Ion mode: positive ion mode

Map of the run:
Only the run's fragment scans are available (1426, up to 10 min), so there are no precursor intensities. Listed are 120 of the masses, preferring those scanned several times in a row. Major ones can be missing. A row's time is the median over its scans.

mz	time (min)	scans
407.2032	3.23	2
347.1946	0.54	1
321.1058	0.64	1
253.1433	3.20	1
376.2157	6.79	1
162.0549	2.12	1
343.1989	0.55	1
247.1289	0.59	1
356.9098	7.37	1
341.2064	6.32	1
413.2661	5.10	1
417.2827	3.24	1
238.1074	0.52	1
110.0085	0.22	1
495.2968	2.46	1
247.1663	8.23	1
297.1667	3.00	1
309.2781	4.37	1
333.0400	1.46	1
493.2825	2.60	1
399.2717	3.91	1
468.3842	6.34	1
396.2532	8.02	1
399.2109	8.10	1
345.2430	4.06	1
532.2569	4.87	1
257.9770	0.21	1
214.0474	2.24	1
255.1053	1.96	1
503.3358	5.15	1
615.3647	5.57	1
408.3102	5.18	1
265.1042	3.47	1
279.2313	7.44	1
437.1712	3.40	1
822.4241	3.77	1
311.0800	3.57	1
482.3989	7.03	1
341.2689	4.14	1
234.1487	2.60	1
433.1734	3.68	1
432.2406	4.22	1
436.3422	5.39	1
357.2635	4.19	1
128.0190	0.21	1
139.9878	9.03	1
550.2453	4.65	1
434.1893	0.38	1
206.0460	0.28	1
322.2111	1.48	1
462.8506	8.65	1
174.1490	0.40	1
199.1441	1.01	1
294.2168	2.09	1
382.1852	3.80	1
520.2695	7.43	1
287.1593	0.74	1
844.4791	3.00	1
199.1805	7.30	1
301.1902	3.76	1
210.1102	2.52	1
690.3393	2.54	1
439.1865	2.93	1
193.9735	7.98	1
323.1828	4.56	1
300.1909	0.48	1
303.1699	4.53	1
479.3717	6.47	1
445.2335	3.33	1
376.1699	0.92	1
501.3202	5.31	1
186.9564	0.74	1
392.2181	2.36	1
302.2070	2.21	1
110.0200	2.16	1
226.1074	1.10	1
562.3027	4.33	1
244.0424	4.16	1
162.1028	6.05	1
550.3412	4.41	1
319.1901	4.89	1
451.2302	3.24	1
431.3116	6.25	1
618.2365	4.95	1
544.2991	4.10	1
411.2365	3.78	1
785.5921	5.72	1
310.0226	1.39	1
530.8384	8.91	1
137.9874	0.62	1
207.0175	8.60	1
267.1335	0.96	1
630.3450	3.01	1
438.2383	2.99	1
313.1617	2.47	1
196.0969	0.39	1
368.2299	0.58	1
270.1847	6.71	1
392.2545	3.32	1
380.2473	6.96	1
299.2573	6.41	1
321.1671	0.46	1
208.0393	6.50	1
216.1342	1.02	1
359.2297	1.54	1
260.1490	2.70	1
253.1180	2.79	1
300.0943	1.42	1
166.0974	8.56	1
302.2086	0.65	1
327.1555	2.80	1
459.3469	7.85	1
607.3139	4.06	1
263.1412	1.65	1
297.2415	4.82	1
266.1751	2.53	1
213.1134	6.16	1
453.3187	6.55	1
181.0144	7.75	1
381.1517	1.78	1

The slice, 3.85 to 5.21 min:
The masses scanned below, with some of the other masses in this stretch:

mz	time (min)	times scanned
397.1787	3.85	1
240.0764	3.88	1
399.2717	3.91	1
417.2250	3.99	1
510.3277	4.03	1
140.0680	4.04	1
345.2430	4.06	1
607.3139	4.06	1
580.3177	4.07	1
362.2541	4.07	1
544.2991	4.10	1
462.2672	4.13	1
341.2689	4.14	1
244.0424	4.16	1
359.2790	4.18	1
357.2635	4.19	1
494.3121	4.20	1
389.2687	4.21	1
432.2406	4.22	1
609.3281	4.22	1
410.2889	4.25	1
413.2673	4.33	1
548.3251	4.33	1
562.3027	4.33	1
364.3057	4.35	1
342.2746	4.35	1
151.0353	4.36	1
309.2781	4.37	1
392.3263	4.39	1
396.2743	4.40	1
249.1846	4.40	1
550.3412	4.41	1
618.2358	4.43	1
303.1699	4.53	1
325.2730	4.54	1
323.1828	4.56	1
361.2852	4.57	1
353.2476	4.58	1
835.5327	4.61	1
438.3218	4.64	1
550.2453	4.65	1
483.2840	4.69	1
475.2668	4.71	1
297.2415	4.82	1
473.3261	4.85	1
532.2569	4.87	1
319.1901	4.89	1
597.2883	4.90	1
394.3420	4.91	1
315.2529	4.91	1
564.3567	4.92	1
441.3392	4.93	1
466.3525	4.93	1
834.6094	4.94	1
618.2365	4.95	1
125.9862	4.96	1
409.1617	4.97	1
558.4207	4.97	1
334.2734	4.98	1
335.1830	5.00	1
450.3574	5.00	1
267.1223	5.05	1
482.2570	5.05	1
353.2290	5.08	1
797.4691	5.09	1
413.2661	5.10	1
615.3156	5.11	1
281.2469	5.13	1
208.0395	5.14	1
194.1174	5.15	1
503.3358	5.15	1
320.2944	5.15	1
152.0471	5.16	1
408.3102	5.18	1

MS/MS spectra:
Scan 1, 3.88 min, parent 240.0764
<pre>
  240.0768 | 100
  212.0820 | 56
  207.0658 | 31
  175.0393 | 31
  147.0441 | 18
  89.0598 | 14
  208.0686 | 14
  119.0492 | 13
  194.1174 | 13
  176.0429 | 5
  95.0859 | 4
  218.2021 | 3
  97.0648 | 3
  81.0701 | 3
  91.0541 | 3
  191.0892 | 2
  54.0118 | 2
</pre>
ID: Best ion formula, uncertain: C13H10N3O2+. A better scan would help confirm this.

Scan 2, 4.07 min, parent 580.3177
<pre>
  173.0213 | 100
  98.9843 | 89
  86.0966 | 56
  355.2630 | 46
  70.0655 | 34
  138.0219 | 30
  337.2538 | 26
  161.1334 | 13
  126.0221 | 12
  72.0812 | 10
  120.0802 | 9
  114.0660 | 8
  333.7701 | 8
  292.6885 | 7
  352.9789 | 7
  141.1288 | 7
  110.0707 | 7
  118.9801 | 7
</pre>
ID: By mass alone: 161.1334 C12H17+, 120.0802 C8H10N+, 114.0660 C4H8N3O+, 110.0707 C5H8N3+, 86.0966 C5H12N+, 72.0812 C4H10N+, 70.0655 C4H8N+.

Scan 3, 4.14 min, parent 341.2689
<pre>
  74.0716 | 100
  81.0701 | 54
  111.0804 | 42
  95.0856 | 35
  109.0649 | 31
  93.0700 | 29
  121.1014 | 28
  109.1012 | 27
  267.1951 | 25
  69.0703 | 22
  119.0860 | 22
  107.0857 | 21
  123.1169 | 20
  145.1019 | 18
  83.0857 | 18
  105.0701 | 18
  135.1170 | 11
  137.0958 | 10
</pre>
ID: C20H37O4+; most likely C20H36O4 as [M+H]+. No structure assigned.
Peak formulas, by exact mass: 267.1951 = C16H27O3+ (C4H10O lost); 145.1019 = C11H13+; 137.0958 = C9H13O+; 135.1170 = C10H15+; 123.1169 = C9H15+; 121.1014 = C9H13+; 119.0860 = C9H11+; 111.0804 = C7H11O+; 109.1012 = C8H13+; 109.0649 = C7H9O+; 107.0857 = C8H11+; 105.0701 = C8H9+; 95.0856 = C7H11+; 93.0700 = C7H9+; 83.0857 = C6H11+; 81.0701 = C6H9+; 69.0703 = C5H9+

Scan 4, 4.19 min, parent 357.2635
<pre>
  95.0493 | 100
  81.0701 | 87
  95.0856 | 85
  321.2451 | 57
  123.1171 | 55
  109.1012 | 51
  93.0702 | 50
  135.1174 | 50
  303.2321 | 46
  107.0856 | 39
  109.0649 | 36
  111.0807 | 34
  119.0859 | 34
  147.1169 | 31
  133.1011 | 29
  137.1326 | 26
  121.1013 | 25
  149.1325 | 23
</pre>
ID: C20H37O5+; most likely C20H36O5 as [M+H]+. No structure assigned.
Peak formulas, by exact mass: 303.2321 = C20H31O2+ (3 H2O lost); 149.1325 = C11H17+; 147.1169 = C11H15+; 137.1326 = C10H17+; 135.1174 = C10H15+; 133.1011 = C10H13+; 123.1171 = C9H15+; 121.1013 = C9H13+; 119.0859 = C9H11+; 111.0807 = C7H11O+; 109.1012 = C8H13+; 109.0649 = C7H9O+; 107.0856 = C8H11+; 95.0856 = C7H11+; 95.0493 = C6H7O+; 93.0702 = C7H9+; 81.0701 = C6H9+

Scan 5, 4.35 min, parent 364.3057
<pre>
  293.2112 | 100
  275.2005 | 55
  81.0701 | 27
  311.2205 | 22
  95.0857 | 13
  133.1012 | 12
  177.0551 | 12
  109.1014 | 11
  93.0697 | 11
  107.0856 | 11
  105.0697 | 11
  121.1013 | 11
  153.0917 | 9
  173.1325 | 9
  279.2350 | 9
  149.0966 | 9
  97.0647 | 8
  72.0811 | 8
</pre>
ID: By mass alone: 153.0917 C9H13O2+, 149.0966 C10H13O+, 133.1012 C10H13+, 121.1013 C9H13+, 109.1014 C8H13+, 107.0856 C8H11+, 105.0697 C8H9+, 95.0857 C7H11+, 93.0697 C7H9+, 81.0701 C6H9+, 72.0811 C4H10N+.

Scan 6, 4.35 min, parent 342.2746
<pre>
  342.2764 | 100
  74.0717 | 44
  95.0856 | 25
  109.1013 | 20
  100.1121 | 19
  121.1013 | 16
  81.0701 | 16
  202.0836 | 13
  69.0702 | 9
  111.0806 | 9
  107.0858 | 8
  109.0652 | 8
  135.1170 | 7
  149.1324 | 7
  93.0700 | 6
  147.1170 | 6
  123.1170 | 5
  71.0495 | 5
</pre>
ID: By mass alone: 149.1324 C11H17+, 135.1170 C10H15+, 123.1170 C9H15+, 121.1013 C9H13+, 111.0806 C7H11O+, 109.1013 C8H13+, 109.0652 C7H9O+, 107.0858 C8H11+, 100.1121 C6H14N+, 95.0856 C7H11+, 93.0700 C7H9+, 81.0701 C6H9+, 74.0717 C2H8N3+, 71.0495 C4H7O+, 69.0702 C5H9+. Tentative formulas, best first: C18H36N3O3+ 0.42.

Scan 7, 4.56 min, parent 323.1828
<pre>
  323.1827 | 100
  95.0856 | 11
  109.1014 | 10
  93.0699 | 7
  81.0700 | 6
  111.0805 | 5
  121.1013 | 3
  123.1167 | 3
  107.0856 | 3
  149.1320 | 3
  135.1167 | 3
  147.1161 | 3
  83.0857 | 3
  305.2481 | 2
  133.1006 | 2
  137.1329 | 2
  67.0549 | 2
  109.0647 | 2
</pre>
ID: C16H28NaO5+; most likely C16H28O5 as [M+Na]+. No structure assigned. This ion alone may not settle the call.
Peak formulas, by exact mass: 323.1827 = C16H28NaO5+ (precursor); 149.1320 = C11H17+ (C5H11NaO5 lost); 147.1161 = C11H15+; 137.1329 = C10H17+ (C6H11NaO5 lost); 135.1167 = C10H15+ (C6H13NaO5 lost); 133.1006 = C10H13+; 123.1167 = C9H15+; 121.1013 = C9H13+; 111.0805 = C7H11O+; 109.1014 = C8H13+; 109.0647 = C7H9O+; 107.0856 = C8H11+; 95.0856 = C7H11+; 93.0699 = C7H9+; 83.0857 = C6H11+; 81.0700 = C6H9+; 67.0549 = C5H7+

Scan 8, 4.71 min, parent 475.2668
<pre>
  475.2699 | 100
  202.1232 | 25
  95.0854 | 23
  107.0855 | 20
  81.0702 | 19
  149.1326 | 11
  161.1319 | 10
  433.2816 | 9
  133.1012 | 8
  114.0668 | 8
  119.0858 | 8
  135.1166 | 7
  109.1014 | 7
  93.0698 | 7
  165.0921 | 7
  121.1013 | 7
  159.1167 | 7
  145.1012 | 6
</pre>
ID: Best ion formula, uncertain: C25H40NaO7+. This ion alone may not settle the call.
Peak formulas, by exact mass: 475.2699 = C25H40NaO7+ (precursor); 165.0921 = C10H13O2+; 161.1319 = C12H17+; 159.1167 = C12H15+; 149.1326 = C11H17+; 145.1012 = C11H13+; 135.1166 = C10H15+; 133.1012 = C10H13+; 121.1013 = C9H13+; 119.0858 = C9H11+; 109.1014 = C8H13+; 107.0855 = C8H11+; 95.0854 = C7H11+; 93.0698 = C7H9+; 81.0702 = C6H9+

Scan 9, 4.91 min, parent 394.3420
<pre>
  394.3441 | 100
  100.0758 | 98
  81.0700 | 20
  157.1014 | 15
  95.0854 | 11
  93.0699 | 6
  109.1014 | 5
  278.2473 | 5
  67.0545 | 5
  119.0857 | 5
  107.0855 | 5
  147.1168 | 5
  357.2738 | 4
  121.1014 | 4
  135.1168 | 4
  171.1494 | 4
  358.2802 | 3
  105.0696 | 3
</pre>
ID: Tentative formulas, best first: C23H44N3O2+ 0.89. The first would be C23H43N3O2 as [M+H]+. Under C23H44N3O2+: fragments: 278.2473 C18H32NO+, 157.1014 C12H13+, 147.1168 C11H15+, 121.1014 C9H13+, 119.0857 C9H11+, 109.1014 C8H13+, 107.0855 C8H11+, 100.0758 C5H10NO+, 95.0854 C7H11+, 93.0699 C7H9+, 81.0700 C6H9+, 67.0545 C5H7+.

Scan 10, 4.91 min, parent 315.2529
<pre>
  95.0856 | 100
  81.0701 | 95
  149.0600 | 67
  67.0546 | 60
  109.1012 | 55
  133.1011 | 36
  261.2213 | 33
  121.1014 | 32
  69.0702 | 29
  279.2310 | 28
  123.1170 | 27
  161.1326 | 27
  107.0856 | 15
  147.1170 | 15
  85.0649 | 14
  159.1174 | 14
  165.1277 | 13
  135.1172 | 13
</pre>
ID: Tentatively the lipid FA 18:1;O2 (C18H34O4, [M+H]+).
Peak formulas, by exact mass: 279.2310 = C18H31O2+ (2 H2O lost); 261.2213 = C18H29O+ (3 H2O lost); 165.1277 = C11H17O+; 161.1326 = C12H17+; 159.1174 = C12H15+; 147.1170 = C11H15+; 135.1172 = C10H15+; 133.1011 = C10H13+; 123.1170 = C9H15+ (C9H20O4 lost); 121.1014 = C9H13+; 109.1012 = C8H13+; 107.0856 = C8H11+; 95.0856 = C7H11+; 85.0649 = C5H9O+; 81.0701 = C6H9+; 69.0702 = C5H9+; 67.0546 = C5H7+

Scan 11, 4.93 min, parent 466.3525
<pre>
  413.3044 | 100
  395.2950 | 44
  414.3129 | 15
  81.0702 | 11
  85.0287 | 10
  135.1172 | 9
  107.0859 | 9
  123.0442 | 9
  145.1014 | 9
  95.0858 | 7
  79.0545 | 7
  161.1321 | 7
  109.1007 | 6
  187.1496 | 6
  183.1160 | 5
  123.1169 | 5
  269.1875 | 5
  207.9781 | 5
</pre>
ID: C27H48NO5+; most likely C27H44O5 as [M+NH4]+. No structure assigned. Likely class: Steroids and steroid derivatives.
Structure candidates for C27H44O5 [M+NH4]+, most likely first: 7beta,12alpha-Dihydroxy-3-oxo-5beta-cholestan-26-oic acid, CC(CCCC(C)C1CCC2C3C(O)CC4CC(=O)CCC4(C)C3CC(O)C12C)C(=O)O 0.13; not listed 0.87
Peak formulas, by exact mass: 414.3129 = C27H42O3+•; 413.3044 = C27H41O3+ (2 H2O + NH3 lost); 395.2950 = C27H39O2+; 183.1160 = C14H15+; 161.1321 = C12H17+; 145.1014 = C11H13+; 135.1172 = C10H15+; 123.1169 = C9H15+; 123.0442 = C7H7O2+; 109.1007 = C8H13+; 107.0859 = C8H11+; 95.0858 = C7H11+; 85.0287 = C4H5O2+; 81.0702 = C6H9+; 79.0545 = C6H7+

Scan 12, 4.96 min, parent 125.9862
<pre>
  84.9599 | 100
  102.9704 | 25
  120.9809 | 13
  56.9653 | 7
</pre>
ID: Reads as calcium adduct ion (CaC3H4NO2+).

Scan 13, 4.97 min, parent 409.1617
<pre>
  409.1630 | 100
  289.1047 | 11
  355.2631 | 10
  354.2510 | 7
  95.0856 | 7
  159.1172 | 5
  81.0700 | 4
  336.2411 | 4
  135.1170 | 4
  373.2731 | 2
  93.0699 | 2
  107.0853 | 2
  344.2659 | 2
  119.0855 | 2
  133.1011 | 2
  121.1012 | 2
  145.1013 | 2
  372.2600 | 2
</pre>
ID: By mass alone: 159.1172 C12H15+, 145.1013 C11H13+, 135.1170 C10H15+, 133.1011 C10H13+, 121.1012 C9H13+, 119.0855 C9H11+, 107.0853 C8H11+, 95.0856 C7H11+, 93.0699 C7H9+, 81.0700 C6H9+.

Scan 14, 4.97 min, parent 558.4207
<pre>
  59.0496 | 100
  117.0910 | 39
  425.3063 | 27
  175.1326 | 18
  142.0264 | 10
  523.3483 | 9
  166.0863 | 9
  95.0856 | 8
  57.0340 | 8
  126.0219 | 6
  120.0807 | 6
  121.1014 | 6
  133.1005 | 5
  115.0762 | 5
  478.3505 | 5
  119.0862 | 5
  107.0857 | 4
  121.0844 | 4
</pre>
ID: [M+NH4]+ of C27H56O10, probably PPG (9), CC(O)COC(C)COC(C)COC(C)COC(C)COC(C)COC(C)COC(C)COC(C)CO. Likely class: Organooxygen compounds.
Structure candidates for C27H56O10 [M+NH4]+, most likely first: PPG (9), CC(O)COC(C)COC(C)COC(C)COC(C)COC(C)COC(C)COC(C)COC(C)CO 0.73; not listed 0.27
Peak formulas, by exact mass: 175.1326 = C9H19O3+; 166.0863 = C9H12NO2+; 142.0264 = C6H6O4+•; 133.1005 = C10H13+; 121.1014 = C9H13+; 119.0862 = C9H11+; 117.0910 = C6H13O2+; 115.0762 = C6H11O2+; 107.0857 = C8H11+; 95.0856 = C7H11+; 59.0496 = C3H7O+; 57.0340 = C3H5O+

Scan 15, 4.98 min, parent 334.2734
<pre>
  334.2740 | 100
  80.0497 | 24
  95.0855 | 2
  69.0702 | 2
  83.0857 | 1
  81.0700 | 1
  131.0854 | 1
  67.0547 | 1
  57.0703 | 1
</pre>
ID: Likely 16-pyridin-1-ium-1-ylhexadecanoic acid, O=C(O)CCCCCCCCCCCCCCC[n+]1ccccc1 or a close isomer (C21H36NO2, [M]+).
Peak formulas, by exact mass: 334.2740 = C21H36NO2+ (precursor); 95.0855 = C7H11+; 83.0857 = C6H11+; 81.0700 = C6H9+; 80.0497 = C5H6N+; 69.0702 = C5H9+

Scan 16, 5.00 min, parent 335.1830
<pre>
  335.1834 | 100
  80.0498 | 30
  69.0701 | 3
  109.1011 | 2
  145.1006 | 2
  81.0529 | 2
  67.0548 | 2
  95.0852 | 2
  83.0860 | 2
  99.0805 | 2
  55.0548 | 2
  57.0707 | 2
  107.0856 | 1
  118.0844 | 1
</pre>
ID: Composition C17H28NaO5+; not identified further. This ion alone may not settle the call.

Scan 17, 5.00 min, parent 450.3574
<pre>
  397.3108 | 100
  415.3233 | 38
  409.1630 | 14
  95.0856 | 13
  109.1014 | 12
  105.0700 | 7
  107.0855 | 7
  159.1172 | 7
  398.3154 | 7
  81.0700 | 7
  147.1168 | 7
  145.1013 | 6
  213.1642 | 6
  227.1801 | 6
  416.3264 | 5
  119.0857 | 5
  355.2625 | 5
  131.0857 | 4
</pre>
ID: C27H48NO4+; most likely C27H44O4 as [M+NH4]+. No structure assigned. Likely class: Steroids and steroid derivatives.
Structure candidates for C27H44O4 [M+NH4]+, most likely first: 3beta,7alpha-Dihydroxy-5-cholestenoate, CC(CCCC(C)C1CCC2C3C(O)C=C4CC(O)CCC4(C)C3CCC12C)C(=O)O 0.17; CC(CCCC(C)C1CCC2C3=CCC4CC(O)CCC4(C)C3CC(O)C21C)C(=O)O (in silico) 0.03; not listed 0.80
Peak formulas, by exact mass: 415.3233 = C27H43O3+ (H2O + NH3 lost); 397.3108 = C27H41O2+ (2 H2O + NH3 lost); 355.2625 = C24H35O2+; 227.1801 = C17H23+; 213.1642 = C16H21+; 159.1172 = C12H15+; 147.1168 = C11H15+; 145.1013 = C11H13+; 131.0857 = C10H11+; 119.0857 = C9H11+; 109.1014 = C8H13+; 107.0855 = C8H11+; 105.0700 = C8H9+; 95.0856 = C7H11+; 81.0700 = C6H9+

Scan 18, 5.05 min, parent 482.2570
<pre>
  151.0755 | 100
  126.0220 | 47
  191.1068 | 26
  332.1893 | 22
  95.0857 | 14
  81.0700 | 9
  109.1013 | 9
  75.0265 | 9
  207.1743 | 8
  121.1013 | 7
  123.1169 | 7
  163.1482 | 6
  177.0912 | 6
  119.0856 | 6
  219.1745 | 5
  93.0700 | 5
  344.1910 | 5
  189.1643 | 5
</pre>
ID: C25H40NO6S+; most likely C25H39NO6S as [M+H]+. No structure assigned.
Structure candidates for C25H39NO6S [M+H]+, most likely first: CC(=CCCC1(C)CCc2cc(O)c(C)c(C)c2O1)CCCC(C)C(=O)NCCS(=O)(=O)O (in silico) 0.15; not listed 0.85
Peak formulas, by exact mass: 344.1910 = C17H30NO4S+ (C8H10O2 lost); 332.1893 = C16H30NO4S+ (C9H10O2 lost); 219.1745 = C15H23O+; 207.1743 = C14H23O+; 191.1068 = C12H15O2+; 189.1643 = C14H21+; 177.0912 = C11H13O2+; 163.1482 = C12H19+; 151.0755 = C9H11O2+; 126.0220 = C2H8NO3S+; 123.1169 = C9H15+; 121.1013 = C9H13+; 119.0856 = C9H11+; 109.1013 = C8H13+; 95.0857 = C7H11+; 93.0700 = C7H9+; 81.0700 = C6H9+; 75.0265 = C3H7S+

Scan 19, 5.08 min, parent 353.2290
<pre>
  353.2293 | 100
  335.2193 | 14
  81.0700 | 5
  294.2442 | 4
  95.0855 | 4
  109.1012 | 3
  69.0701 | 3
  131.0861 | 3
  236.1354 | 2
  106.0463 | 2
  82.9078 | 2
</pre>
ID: Best ion formula, uncertain: C18H34NaO5+.
Peak formulas, by exact mass: 353.2293 = C18H34NaO5+ (precursor); 335.2193 = C18H32NaO4+ (H2O lost); 131.0861 = C10H11+; 109.1012 = C8H13+; 95.0855 = C7H11+; 81.0700 = C6H9+; 69.0701 = C5H9+

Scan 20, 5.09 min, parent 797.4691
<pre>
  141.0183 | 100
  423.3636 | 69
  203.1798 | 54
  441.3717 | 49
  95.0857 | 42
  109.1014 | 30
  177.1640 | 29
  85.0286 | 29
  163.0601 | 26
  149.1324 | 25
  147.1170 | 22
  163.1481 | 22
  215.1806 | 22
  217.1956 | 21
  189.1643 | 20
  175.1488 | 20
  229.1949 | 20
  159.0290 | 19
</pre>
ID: Tentatively Soyasaponin III, CC1(C)CC(O)C2(C)CCC3(C)C(=CCC4C5(C)CCC(OC6OC(C(=O)O)C(O)C(O)C6OC6OC(CO)C(O)C(O)C6O)C(C)(CO)C5CCC43C)C2C1 or a related isomer (C42H68O14, [M+H]+).
Structure candidates for C42H68O14 [M+H]+, most likely first: Soyasaponin III, CC1(C)CC(O)C2(C)CCC3(C)C(=CCC4C5(C)CCC(OC6OC(C(=O)O)C(O)C(O)C6OC6OC(CO)C(O)C(O)C6O)C(C)(CO)C5CCC43C)C2C1 0.29; not listed 0.71
Peak formulas, by exact mass: 441.3717 = C30H49O2+; 423.3636 = C30H47O+; 229.1949 = C17H25+; 217.1956 = C16H25+; 215.1806 = C16H23+; 203.1798 = C15H23+; 189.1643 = C14H21+; 177.1640 = C13H21+; 175.1488 = C13H19+; 163.1481 = C12H19+; 163.0601 = C6H11O5+; 159.0290 = C6H7O5+; 149.1324 = C11H17+; 147.1170 = C11H15+; 141.0183 = C6H5O4+; 109.1014 = C8H13+; 95.0857 = C7H11+; 85.0286 = C4H5O2+

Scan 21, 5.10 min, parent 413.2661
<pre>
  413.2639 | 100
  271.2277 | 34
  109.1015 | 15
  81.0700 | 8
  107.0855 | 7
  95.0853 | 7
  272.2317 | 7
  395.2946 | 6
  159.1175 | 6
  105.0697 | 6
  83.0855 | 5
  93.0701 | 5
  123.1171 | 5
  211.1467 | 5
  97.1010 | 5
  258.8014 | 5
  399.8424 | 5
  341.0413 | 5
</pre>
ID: Best ion formula, uncertain: C24H38NaO4+. A better scan would help confirm this.
Structure candidates for C24H38O4 [M+Na]+, most likely first: Apocholic acid, CC(CCC(=O)O)C1CCC2=C3CCC4CC(O)CCC4(C)C3CC(O)C21C 0.08; CC(CCC(=O)O)C1CCC2C3CC(=O)C4CC(O)CCC4(C)C3CCC12C 0.07; 3beta,19-Dihydroxychol-5-en-24-oic Acid, CC(CCC(=O)O)C1CCC2C3CC=C4CC(O)CCC4(CO)C3CCC12C 0.04; not listed 0.81
Peak formulas, by exact mass: 413.2639 = C24H38NaO4+ (precursor); 271.2277 = C16H31O3+ (C8H7NaO lost); 159.1175 = C12H15+; 123.1171 = C9H15+; 109.1015 = C8H13+; 107.0855 = C8H11+; 105.0697 = C8H9+; 97.1010 = C7H13+; 95.0853 = C7H11+; 93.0701 = C7H9+; 83.0855 = C6H11+; 81.0700 = C6H9+

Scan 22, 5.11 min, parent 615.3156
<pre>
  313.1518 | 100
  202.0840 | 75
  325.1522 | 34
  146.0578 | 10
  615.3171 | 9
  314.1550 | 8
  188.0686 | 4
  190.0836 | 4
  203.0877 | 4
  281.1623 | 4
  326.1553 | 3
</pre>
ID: [M+Na]+ of C33H44N4O6, probably Urobilinogen, CCC1=C(C)C(Cc2[nH]c(Cc3[nH]c(CC4NC(=O)C(C)=C4CC)c(C)c3CCC(=O)O)c(CCC(=O)O)c2C)NC1=O. Likely class: Tetrapyrroles and derivatives.
Structure candidates for C33H44N4O6 [M+Na]+, most likely first: Urobilinogen, CCC1=C(C)C(Cc2[nH]c(Cc3[nH]c(CC4NC(=O)C(C)=C4CC)c(C)c3CCC(=O)O)c(CCC(=O)O)c2C)NC1=O 0.74; CCC1=C(C)C(Cc2[nH]c(Cc3[nH]c(CC4NC(=O)C(CC)=C4C)c(C)c3CCC(=O)O)c(CCC(=O)O)c2C)NC1=O 0.08; not listed 0.18
Peak formulas, by exact mass: 615.3171 = C33H44N4NaO6+ (precursor); 202.0840 = C10H13NNaO2+; 190.0836 = C9H13NNaO2+; 188.0686 = C9H11NNaO2+; 146.0578 = C7H9NNaO+

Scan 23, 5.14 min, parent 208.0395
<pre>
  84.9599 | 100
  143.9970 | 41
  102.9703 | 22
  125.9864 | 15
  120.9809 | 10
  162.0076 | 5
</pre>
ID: Reads as calcium adduct ion (CaC7H10N3O2+).

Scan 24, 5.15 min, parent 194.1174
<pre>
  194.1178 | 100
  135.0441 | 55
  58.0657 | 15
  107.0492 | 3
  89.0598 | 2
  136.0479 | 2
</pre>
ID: Tentatively (4-carboxyphenyl)methyl-trimethylazanium, C[N+](C)(C)Cc1ccc(C(=O)O)cc1 (C11H16NO2, [M]+).
Structure candidates for C11H16NO2 [M]+, most likely first: (4-carboxyphenyl)methyl-trimethylazanium, C[N+](C)(C)Cc1ccc(C(=O)O)cc1 0.58; (3-carboxyphenyl)methyl-trimethylazanium, C[N+](C)(C)Cc1cccc(C(=O)O)c1 0.06; not listed 0.36
Peak formulas, by exact mass: 194.1178 = C11H16NO2+ (precursor); 135.0441 = C8H7O2+ (C3H9N lost); 107.0492 = C7H7O+ (C4H9NO lost); 58.0657 = C3H8N+ (C8H8O2 lost)

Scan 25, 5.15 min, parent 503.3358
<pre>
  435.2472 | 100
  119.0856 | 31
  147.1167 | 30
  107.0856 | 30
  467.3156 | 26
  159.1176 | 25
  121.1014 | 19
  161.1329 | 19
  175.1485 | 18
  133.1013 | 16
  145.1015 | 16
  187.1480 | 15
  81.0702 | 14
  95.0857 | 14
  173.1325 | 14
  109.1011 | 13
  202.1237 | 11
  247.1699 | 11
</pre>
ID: Composition C30H47O6+; not identified further.
Structure candidates for C30H46O6 [M+H]+, most likely first: Medicagenic acid, CC1(C)CCC2(C(=O)O)CCC3(C)C(=CCC4C5(C)CC(O)C(O)C(C)(C(=O)O)C5CCC43C)C2C1 0.20; ilexgeninA, CC1CCC2(C(=O)O)CCC3(C)C(=CCC4C5(C)CCC(O)C(C)(C(=O)O)C5CCC43C)C2C1(C)O 0.06; Esculentic acid (Phytolacca), CC1(C(=O)O)CCC2(C(=O)O)CCC3(C)C(=CCC4C5(C)CCC(O)C(C)(CO)C5CCC43C)C2C1 0.04; not listed 0.70
Peak formulas, by exact mass: 467.3156 = C30H43O4+ (2 H2O lost); 247.1699 = C16H23O2+; 187.1480 = C14H19+; 175.1485 = C13H19+; 173.1325 = C13H17+; 161.1329 = C12H17+; 159.1176 = C12H15+; 147.1167 = C11H15+; 145.1015 = C11H13+; 133.1013 = C10H13+; 121.1014 = C9H13+; 119.0856 = C9H11+; 109.1011 = C8H13+; 107.0856 = C8H11+; 95.0857 = C7H11+; 81.0702 = C6H9+

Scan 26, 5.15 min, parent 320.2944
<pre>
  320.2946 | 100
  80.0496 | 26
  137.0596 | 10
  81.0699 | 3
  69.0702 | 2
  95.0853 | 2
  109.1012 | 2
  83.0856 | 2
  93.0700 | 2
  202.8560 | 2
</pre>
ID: C21H38NO+; most likely C21H38NO as [M]+. No structure assigned. Likely class: Pyridines and derivatives. A better scan would help confirm this.
Structure candidates for C21H38NO [M]+, most likely first: 16-pyridin-1-ium-1-ylhexadecan-1-ol, OCCCCCCCCCCCCCCCC[n+]1ccccc1 0.15; not listed 0.85
Peak formulas, by exact mass: 320.2946 = C21H38NO+ (precursor); 109.1012 = C8H13+; 95.0853 = C7H11+; 93.0700 = C7H9+; 83.0856 = C6H11+; 81.0699 = C6H9+; 80.0496 = C5H6N+; 69.0702 = C5H9+

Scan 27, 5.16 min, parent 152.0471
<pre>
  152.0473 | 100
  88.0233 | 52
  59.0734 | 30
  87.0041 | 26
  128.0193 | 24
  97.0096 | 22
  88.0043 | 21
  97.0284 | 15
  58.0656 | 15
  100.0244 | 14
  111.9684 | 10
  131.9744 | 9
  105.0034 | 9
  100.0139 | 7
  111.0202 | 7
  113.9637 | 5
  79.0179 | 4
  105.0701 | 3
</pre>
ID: Composition C6H11KNO+; not identified further. This ion alone may not settle the call.

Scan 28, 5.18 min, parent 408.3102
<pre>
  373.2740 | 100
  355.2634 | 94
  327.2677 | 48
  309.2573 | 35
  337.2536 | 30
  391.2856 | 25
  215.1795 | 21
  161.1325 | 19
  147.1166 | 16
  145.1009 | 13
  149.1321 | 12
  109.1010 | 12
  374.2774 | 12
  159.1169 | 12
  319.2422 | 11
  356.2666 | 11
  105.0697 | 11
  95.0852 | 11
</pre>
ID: Formula C24H38O4, ion [M+NH4]+. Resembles 12-Ketolithocholic acid (CC(CCC(=O)O)C1CCC2C3CCC4CC(O)CCC4(C)C3CC(=O)C12C) but not peak for peak; possibly an isomer. Compound class: Lipids and lipid-like molecules > Steroids and steroid derivatives.
Peak formulas, by exact mass: 391.2856 = C24H39O4+ (NH3 lost); 373.2740 = C24H37O3+ (H2O + NH3 lost); 355.2634 = C24H35O2+ (2 H2O + NH3 lost); 337.2536 = C24H33O+; 309.2573 = C23H33+; 215.1795 = C16H23+ (C8H19NO4 lost); 161.1325 = C12H17+; 159.1169 = C12H15+; 149.1321 = C11H17+; 147.1166 = C11H15+; 145.1009 = C11H13+; 109.1010 = C8H13+; 105.0697 = C8H9+; 95.0852 = C7H11+

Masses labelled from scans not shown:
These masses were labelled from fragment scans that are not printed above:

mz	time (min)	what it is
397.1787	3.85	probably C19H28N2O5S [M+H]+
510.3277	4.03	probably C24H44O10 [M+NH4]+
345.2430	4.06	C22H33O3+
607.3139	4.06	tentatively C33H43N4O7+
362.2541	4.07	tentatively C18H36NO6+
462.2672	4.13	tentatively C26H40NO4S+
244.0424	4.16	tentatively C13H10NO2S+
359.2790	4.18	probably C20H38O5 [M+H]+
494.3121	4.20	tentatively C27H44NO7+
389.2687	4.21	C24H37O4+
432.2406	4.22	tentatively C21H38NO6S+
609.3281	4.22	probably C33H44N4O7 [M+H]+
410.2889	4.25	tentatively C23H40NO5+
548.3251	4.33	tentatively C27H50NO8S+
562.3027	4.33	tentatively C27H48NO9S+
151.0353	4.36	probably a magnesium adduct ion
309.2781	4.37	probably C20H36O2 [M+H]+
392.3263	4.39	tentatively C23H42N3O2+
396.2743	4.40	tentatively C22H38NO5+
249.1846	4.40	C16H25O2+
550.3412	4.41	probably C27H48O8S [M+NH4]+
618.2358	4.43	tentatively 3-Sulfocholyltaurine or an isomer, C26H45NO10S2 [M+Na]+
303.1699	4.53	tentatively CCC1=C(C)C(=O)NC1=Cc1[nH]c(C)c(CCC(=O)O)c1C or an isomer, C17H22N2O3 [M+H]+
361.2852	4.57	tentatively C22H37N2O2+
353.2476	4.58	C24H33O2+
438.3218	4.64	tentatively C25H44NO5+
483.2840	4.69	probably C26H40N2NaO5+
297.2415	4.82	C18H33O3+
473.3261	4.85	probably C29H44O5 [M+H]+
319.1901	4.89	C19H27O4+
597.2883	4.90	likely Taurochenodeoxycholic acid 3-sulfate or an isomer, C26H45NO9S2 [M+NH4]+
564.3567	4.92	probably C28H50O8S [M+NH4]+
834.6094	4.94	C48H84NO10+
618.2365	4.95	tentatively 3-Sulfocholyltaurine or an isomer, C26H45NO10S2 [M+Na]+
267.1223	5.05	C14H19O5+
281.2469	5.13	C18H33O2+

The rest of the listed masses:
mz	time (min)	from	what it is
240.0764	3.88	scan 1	tentatively C13H10N3O2+
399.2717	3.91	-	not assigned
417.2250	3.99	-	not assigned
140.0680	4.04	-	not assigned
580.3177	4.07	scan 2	not assigned
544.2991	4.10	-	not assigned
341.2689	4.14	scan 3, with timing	probably [M+H-H2O]+ of the molecule that gives 359.2790 (C20H38O5)
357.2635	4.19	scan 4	probably C20H36O5 [M+H]+
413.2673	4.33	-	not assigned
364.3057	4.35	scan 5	not assigned
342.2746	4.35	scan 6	not assigned
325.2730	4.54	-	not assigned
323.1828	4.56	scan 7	probably C16H28O5 [M+Na]+
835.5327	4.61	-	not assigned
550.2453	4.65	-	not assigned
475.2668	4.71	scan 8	tentatively C25H40NaO7+
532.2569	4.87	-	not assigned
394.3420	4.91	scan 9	not assigned
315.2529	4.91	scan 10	tentatively FA 18:1;O2, C18H34O4 [M+H]+
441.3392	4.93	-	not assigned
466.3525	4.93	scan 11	probably C27H44O5 [M+NH4]+
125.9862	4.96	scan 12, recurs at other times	probably a calcium adduct ion (perhaps background, or a peak's tail)
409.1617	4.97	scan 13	not assigned
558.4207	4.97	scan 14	likely PPG (9), C27H56O10 [M+NH4]+, usually a lab contaminant
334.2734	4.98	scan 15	likely 16-pyridin-1-ium-1-ylhexadecanoic acid or an isomer, C21H36NO2 [M]+
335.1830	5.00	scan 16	probably C17H28NaO5+
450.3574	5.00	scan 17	probably C27H44O4 [M+NH4]+
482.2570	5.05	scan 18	probably C25H39NO6S [M+H]+
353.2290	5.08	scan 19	tentatively C18H34NaO5+
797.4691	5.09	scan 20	tentatively Soyasaponin III or an isomer, C42H68O14 [M+H]+
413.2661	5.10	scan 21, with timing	probably [M+Na]+ of the molecule that gives 408.3102 (tentatively 12-Ketolithocholic acid or an isomer)
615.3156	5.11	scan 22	likely Urobilinogen, C33H44N4O6 [M+Na]+
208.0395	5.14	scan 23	probably a calcium adduct ion
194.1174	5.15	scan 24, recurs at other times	tentatively (4-carboxyphenyl)methyl-trimethylazanium, C11H16NO2 [M]+, usually a lab contaminant (perhaps background, or a peak's tail)
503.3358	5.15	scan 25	C30H47O6+
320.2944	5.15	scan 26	probably C21H38NO [M]+
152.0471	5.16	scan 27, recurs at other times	probably C6H11KNO+ (perhaps background, or a peak's tail)
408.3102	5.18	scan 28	tentatively 12-Ketolithocholic acid or an isomer, C24H38O4 [M+NH4]+

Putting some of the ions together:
- At 4.18 min, 2 masses probably come from one molecule, C20H38O5: 359.2790 [M+H]+ and 341.2689 [M+H-H2O]+.
- At 5.18 min, 2 masses probably come from one molecule, tentatively 12-Ketolithocholic acid or an isomer (C24H38O4): 408.3102 [M+NH4]+ and 413.2661 [M+Na]+.